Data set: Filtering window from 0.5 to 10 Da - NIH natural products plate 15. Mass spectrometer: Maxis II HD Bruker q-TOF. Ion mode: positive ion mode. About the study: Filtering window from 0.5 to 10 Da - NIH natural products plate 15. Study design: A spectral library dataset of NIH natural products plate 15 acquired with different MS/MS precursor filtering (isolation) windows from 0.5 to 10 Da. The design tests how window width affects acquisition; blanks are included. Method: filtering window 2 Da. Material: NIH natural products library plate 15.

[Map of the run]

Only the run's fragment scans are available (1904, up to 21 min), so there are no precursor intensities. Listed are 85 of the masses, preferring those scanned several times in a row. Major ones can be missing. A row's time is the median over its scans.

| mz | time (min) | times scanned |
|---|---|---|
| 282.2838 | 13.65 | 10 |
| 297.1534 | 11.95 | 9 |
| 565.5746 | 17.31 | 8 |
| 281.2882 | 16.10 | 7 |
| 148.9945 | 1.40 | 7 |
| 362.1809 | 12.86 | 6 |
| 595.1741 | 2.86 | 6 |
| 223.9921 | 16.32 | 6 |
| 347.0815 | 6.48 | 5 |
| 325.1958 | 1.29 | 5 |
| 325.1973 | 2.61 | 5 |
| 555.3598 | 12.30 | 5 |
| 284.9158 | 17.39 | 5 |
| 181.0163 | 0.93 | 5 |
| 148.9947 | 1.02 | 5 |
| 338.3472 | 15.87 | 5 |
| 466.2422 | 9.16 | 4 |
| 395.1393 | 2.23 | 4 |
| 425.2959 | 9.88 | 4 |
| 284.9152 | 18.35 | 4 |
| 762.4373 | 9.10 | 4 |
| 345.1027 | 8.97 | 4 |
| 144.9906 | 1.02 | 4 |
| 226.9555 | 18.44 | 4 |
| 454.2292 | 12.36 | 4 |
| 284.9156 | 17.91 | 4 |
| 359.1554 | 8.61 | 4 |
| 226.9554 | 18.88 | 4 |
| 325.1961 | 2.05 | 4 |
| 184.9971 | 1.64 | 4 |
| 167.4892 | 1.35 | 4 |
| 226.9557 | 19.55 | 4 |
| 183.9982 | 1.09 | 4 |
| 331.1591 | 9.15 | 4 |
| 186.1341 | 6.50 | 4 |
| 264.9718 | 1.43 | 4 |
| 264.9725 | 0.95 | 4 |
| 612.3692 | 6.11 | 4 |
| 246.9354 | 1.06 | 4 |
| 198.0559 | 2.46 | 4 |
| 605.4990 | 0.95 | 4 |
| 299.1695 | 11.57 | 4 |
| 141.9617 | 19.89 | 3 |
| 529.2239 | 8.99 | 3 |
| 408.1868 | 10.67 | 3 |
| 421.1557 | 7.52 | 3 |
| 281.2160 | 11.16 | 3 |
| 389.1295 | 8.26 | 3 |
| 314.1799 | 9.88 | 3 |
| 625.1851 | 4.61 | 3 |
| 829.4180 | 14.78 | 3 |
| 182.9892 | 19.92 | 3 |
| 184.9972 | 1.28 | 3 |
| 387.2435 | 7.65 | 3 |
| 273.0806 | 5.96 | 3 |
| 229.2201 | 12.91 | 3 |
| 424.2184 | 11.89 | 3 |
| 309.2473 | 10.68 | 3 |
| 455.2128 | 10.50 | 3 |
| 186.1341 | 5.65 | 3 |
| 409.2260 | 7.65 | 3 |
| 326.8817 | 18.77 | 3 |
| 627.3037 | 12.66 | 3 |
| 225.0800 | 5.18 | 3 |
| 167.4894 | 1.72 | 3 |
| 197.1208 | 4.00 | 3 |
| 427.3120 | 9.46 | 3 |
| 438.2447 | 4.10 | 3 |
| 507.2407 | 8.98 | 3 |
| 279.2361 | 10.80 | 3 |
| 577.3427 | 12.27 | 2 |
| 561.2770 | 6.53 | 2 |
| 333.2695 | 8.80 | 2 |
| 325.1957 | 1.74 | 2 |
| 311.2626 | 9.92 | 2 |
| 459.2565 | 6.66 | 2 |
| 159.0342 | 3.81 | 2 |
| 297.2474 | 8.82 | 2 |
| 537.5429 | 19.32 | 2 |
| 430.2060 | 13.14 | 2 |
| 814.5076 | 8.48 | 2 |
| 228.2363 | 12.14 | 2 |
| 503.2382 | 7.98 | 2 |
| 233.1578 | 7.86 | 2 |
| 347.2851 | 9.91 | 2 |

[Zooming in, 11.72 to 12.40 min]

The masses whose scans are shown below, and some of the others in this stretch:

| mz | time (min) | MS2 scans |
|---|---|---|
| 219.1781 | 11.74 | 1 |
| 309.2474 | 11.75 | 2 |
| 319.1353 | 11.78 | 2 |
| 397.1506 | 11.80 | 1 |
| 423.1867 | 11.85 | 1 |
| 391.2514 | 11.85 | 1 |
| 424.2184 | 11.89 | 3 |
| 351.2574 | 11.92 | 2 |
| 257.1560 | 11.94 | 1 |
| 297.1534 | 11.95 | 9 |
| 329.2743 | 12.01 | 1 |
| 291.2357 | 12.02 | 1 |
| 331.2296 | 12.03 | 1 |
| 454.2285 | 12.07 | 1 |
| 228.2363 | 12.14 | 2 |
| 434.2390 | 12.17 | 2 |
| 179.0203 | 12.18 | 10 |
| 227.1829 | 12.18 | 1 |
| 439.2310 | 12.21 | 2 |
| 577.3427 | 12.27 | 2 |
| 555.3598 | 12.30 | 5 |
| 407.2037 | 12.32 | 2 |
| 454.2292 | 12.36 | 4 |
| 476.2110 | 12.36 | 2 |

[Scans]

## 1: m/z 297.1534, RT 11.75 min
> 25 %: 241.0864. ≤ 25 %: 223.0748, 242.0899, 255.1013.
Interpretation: Likely formula C19H20O3 ([M+H]+, ion C19H21O3+). Confidence 0.95.
Peak formulas, by exact mass:
223.0748 C15H11O2+ (loss of C4H10O)
241.0864 C15H13O3+ (loss of C4H8)
255.1013 C16H15O3+ (loss of C3H6)
Chance of each structure for C19H20O3 [M+H]+:
Dimethyl allyl xanthyletin, C=CC(C)(C)c1cc2cc3c(cc2oc1=O)OC(C)(C)C=C3 (9%)
exo-Dehydrochalepin, C=CC(C)(C)c1cc2cc3c(cc2oc1=O)OC(C(=C)C)C3 (4%)
something else (87%)

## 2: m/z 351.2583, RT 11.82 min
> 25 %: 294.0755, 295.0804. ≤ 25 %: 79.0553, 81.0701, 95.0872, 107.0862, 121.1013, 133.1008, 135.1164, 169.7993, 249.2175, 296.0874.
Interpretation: Small ions: 121.1013 C9H13+, 107.0862 C8H11+, 81.0701 C6H9+, 79.0553 C6H7+. No formula scored well. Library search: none.

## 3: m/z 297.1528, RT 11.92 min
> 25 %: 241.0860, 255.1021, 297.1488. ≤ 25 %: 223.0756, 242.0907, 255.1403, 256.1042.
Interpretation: Likely formula C19H20O3 ([M+H]+, ion C19H21O3+). Confidence 0.95.
Peak formulas, by exact mass:
223.0756 C15H11O2+ (loss of C4H10O)
241.0860 C15H13O3+ (loss of C4H8)
255.1021 C16H15O3+ (loss of C3H6)
297.1488 precursor
Chance of each structure for C19H20O3 [M+H]+:
Dimethyl allyl xanthyletin, C=CC(C)(C)c1cc2cc3c(cc2oc1=O)OC(C)(C)C=C3 (9%)
exo-Dehydrochalepin, C=CC(C)(C)c1cc2cc3c(cc2oc1=O)OC(C(=C)C)C3 (4%)
something else (87%)

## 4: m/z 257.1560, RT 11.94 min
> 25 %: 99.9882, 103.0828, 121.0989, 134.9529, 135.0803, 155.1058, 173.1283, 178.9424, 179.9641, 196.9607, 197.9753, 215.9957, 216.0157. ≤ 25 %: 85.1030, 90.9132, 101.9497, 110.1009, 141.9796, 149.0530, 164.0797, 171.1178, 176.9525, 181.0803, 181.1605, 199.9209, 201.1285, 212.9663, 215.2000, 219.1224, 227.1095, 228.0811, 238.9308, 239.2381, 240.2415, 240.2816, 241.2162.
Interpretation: Small ions: 171.1178 C13H15+. No formula scored well. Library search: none.

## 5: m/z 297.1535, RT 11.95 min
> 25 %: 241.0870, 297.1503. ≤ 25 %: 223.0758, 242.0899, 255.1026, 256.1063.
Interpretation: Likely formula C19H20O3 ([M+H]+, ion C19H21O3+). Confidence 0.95.
Peak formulas, by exact mass:
223.0758 C15H11O2+ (loss of C4H10O)
241.0870 C15H13O3+ (loss of C4H8)
255.1026 C16H15O3+ (loss of C3H6)
297.1503 precursor
Chance of each structure for C19H20O3 [M+H]+:
Dimethyl allyl xanthyletin, C=CC(C)(C)c1cc2cc3c(cc2oc1=O)OC(C)(C)C=C3 (9%)
exo-Dehydrochalepin, C=CC(C)(C)c1cc2cc3c(cc2oc1=O)OC(C(=C)C)C3 (4%)
something else (87%)

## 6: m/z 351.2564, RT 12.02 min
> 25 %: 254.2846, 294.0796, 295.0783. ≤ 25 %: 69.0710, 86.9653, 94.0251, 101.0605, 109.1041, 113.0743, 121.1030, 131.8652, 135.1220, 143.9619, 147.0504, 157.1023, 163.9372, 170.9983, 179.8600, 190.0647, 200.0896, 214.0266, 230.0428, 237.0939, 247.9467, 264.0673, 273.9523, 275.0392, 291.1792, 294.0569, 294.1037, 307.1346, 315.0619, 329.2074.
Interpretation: Small ions: 69.0710 C5H9+. No formula scored well. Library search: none.

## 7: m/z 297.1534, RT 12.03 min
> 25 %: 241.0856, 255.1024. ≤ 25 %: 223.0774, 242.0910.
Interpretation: Likely formula C19H20O3 ([M+H]+, ion C19H21O3+). Confidence 0.95. Class: Coumarins and derivatives.
Peak formulas, by exact mass:
223.0774 C15H11O2+ (loss of C4H10O)
241.0856 C15H13O3+ (loss of C4H8)
255.1024 C16H15O3+ (loss of C3H6)
Chance of each structure for C19H20O3 [M+H]+:
Dimethyl allyl xanthyletin, C=CC(C)(C)c1cc2cc3c(cc2oc1=O)OC(C)(C)C=C3 (9%)
exo-Dehydrochalepin, C=CC(C)(C)c1cc2cc3c(cc2oc1=O)OC(C(=C)C)C3 (4%)
something else (87%)

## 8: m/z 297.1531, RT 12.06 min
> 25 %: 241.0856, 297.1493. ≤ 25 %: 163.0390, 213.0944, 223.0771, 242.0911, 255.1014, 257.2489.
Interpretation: Likely formula C19H20O3 ([M+H]+, ion C19H21O3+). Confidence 0.93.
Peak formulas, by exact mass:
163.0390 C9H7O3+
223.0771 C15H11O2+ (loss of C4H10O)
241.0856 C15H13O3+ (loss of C4H8)
255.1014 C16H15O3+ (loss of C3H6)
297.1493 precursor
Chance of each structure for C19H20O3 [M+H]+:
Dimethyl allyl xanthyletin, C=CC(C)(C)c1cc2cc3c(cc2oc1=O)OC(C)(C)C=C3 (9%)
exo-Dehydrochalepin, C=CC(C)(C)c1cc2cc3c(cc2oc1=O)OC(C(=C)C)C3 (4%)
something else (87%)

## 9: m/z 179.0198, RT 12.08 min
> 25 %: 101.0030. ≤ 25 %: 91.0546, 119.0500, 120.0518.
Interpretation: Composition C4H12NaO2S2+; not identified further. Confidence 0.93.
Peak formulas, by exact mass:
101.0030 C2H6NaOS+ (loss of C2H6OS)

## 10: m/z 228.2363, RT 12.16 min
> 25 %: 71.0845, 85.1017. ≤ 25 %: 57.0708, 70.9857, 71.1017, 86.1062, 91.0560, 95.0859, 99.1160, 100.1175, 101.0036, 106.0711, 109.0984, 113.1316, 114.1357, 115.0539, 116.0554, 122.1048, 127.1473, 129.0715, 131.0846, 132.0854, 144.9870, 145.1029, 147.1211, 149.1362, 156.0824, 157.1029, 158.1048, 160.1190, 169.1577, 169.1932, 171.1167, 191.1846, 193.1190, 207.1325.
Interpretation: No formula scored well. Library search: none.

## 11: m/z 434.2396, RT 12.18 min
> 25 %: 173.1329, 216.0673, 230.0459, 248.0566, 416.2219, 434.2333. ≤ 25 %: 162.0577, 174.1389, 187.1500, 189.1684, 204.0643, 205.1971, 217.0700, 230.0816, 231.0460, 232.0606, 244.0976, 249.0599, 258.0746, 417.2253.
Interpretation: Likely formula C27H31NO4 ([M+H]+, ion C27H32NO4+). Confidence 0.88.
Peak formulas, by exact mass:
173.1329 C13H17+
187.1500 C14H19+
204.0643 C11H10NO3+
205.1971 C15H25+
216.0673 C12H10NO3+
230.0459 C12H8NO4+
230.0816 C13H12NO3+
232.0606 C12H10NO4+
244.0976 C14H14NO3+
258.0746 C14H12NO4+
416.2219 C27H30NO3+ (loss of H2O)
434.2333 precursor
Chance of each structure for C27H31NO4 [M+H]+:
Ilicicolin H, CC=CC1C(C(=O)c2c(O)ncc(-c3ccc(O)cc3)c2O)C=C(C)C2CCC(C)CC21 (50%)
CC1CCC2C(C=CC(C)C2(C)C=CC(=O)c2c(O)c(-c3ccc(O)cc3)c[nH]c2=O)C1 (8%)
something else (42%)

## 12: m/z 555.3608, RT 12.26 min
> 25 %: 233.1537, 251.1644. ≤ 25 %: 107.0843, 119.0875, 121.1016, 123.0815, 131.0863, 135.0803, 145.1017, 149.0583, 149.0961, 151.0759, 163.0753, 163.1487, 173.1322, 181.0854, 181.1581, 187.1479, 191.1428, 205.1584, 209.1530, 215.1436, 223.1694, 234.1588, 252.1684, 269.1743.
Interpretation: Small ions: 163.1487 C12H19+, 131.0863 C10H11+, 121.1016 C9H13+. No formula scored well. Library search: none.

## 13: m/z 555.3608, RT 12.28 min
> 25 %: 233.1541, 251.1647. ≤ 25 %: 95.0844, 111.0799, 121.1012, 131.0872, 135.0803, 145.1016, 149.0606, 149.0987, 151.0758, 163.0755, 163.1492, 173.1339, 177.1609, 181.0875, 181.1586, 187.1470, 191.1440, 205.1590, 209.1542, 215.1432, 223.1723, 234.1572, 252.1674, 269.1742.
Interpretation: Small ions: 173.1339 C13H17+, 163.1492 C12H19+, 145.1016 C11H13+. No formula scored well. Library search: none.

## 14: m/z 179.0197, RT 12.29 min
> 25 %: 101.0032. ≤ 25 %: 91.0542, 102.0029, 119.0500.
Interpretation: Composition C4H12NaO2S2+; not identified further. Confidence 0.93.
Peak formulas, by exact mass:
101.0032 C2H6NaOS+ (loss of C2H6OS)

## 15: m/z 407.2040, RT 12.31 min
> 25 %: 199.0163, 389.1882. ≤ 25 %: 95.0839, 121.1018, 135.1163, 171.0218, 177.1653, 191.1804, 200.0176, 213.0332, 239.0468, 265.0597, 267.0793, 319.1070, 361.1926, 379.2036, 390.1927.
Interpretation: [M+H]+ of C23H31ClO4; a weak lead is Ilicicolin C, CC(=CCc1c(O)c(Cl)c(C)c(C=O)c1O)CCC1(C)C(C)CCC(=O)C1C or something close to it. Confidence 0.60. Class: Organooxygen compounds.
Peak formulas, by exact mass:
121.1018 C9H13+
135.1163 C10H15+
171.0218 C8H8ClO2+
177.1653 C13H21+
191.1804 C14H23+
199.0163 C9H8ClO3+
239.0468 C12H12ClO3+
267.0793 C14H16ClO3+
361.1926 C22H30ClO2+ (loss of CH2O2)
379.2036 C22H32ClO3+ (loss of CO)
389.1882 C23H30ClO3+ (loss of H2O)
Chance of each structure for C23H31ClO4 [M+H]+:
Ilicicolin C, CC(=CCc1c(O)c(Cl)c(C)c(C=O)c1O)CCC1(C)C(C)CCC(=O)C1C (20%)
LL-Z1272alpha epoxide, CC(=CCc1c(O)c(Cl)c(C)c(C=O)c1O)CCC=C(C)CCC1OC1(C)C (14%)
C=C1CCC(O)C(C)(C)C1CCC(C)=CCc1c(O)c(Cl)c(C)c(C=O)c1O (10%)
CC(=CCc1c(O)c(Cl)c(C)c(C=O)c1O)CCC1(C)CCC(C)C(=O)C1C (9%)
something else (47%)

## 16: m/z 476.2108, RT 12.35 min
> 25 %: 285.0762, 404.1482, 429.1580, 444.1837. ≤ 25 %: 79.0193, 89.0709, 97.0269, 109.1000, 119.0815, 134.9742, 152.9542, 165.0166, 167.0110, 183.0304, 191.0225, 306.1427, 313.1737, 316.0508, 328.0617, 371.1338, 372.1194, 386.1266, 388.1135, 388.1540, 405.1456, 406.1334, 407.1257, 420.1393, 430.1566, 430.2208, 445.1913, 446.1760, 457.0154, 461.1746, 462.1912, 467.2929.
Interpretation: Precursor loses CH4O to 444.1837. Small ions: 89.0709 C3H9N2O+, 79.0193 C5H3O+. No formula scored well. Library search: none.

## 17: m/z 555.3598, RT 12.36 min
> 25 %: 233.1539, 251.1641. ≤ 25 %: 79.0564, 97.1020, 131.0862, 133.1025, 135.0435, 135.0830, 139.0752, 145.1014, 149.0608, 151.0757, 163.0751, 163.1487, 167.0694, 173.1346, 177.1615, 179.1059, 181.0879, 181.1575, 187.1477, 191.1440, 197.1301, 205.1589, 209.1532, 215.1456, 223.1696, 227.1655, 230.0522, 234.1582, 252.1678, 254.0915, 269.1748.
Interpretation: Small ions: 163.1487 C12H19+, 133.1025 C10H13+, 131.0862 C10H11+. No formula scored well. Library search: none.

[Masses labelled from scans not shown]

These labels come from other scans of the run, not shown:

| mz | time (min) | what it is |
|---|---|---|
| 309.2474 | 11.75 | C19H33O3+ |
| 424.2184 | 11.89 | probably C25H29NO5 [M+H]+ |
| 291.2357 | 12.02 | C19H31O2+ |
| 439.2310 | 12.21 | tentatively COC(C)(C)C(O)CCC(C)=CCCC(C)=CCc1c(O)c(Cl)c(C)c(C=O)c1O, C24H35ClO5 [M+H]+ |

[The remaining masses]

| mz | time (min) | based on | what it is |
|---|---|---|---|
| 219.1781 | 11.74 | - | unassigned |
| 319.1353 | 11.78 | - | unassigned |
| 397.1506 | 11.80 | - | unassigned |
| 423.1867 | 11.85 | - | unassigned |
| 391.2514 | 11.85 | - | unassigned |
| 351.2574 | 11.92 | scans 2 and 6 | unassigned |
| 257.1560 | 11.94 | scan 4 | unassigned |
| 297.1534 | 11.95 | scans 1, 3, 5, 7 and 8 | probably C19H20O3 [M+H]+ |
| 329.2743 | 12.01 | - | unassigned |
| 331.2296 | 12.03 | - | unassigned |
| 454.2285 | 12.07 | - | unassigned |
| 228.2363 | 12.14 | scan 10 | unassigned |
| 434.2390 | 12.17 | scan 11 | probably C27H31NO4 [M+H]+ |
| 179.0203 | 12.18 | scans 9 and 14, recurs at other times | C4H12NaO2S2+ (perhaps background, or a peak's tail) |
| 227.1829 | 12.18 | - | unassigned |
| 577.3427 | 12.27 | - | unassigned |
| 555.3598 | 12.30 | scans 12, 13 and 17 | unassigned |
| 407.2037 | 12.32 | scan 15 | tentatively Ilicicolin C or an isomer, C23H31ClO4 [M+H]+ |
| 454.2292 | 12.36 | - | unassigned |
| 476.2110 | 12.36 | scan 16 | unassigned |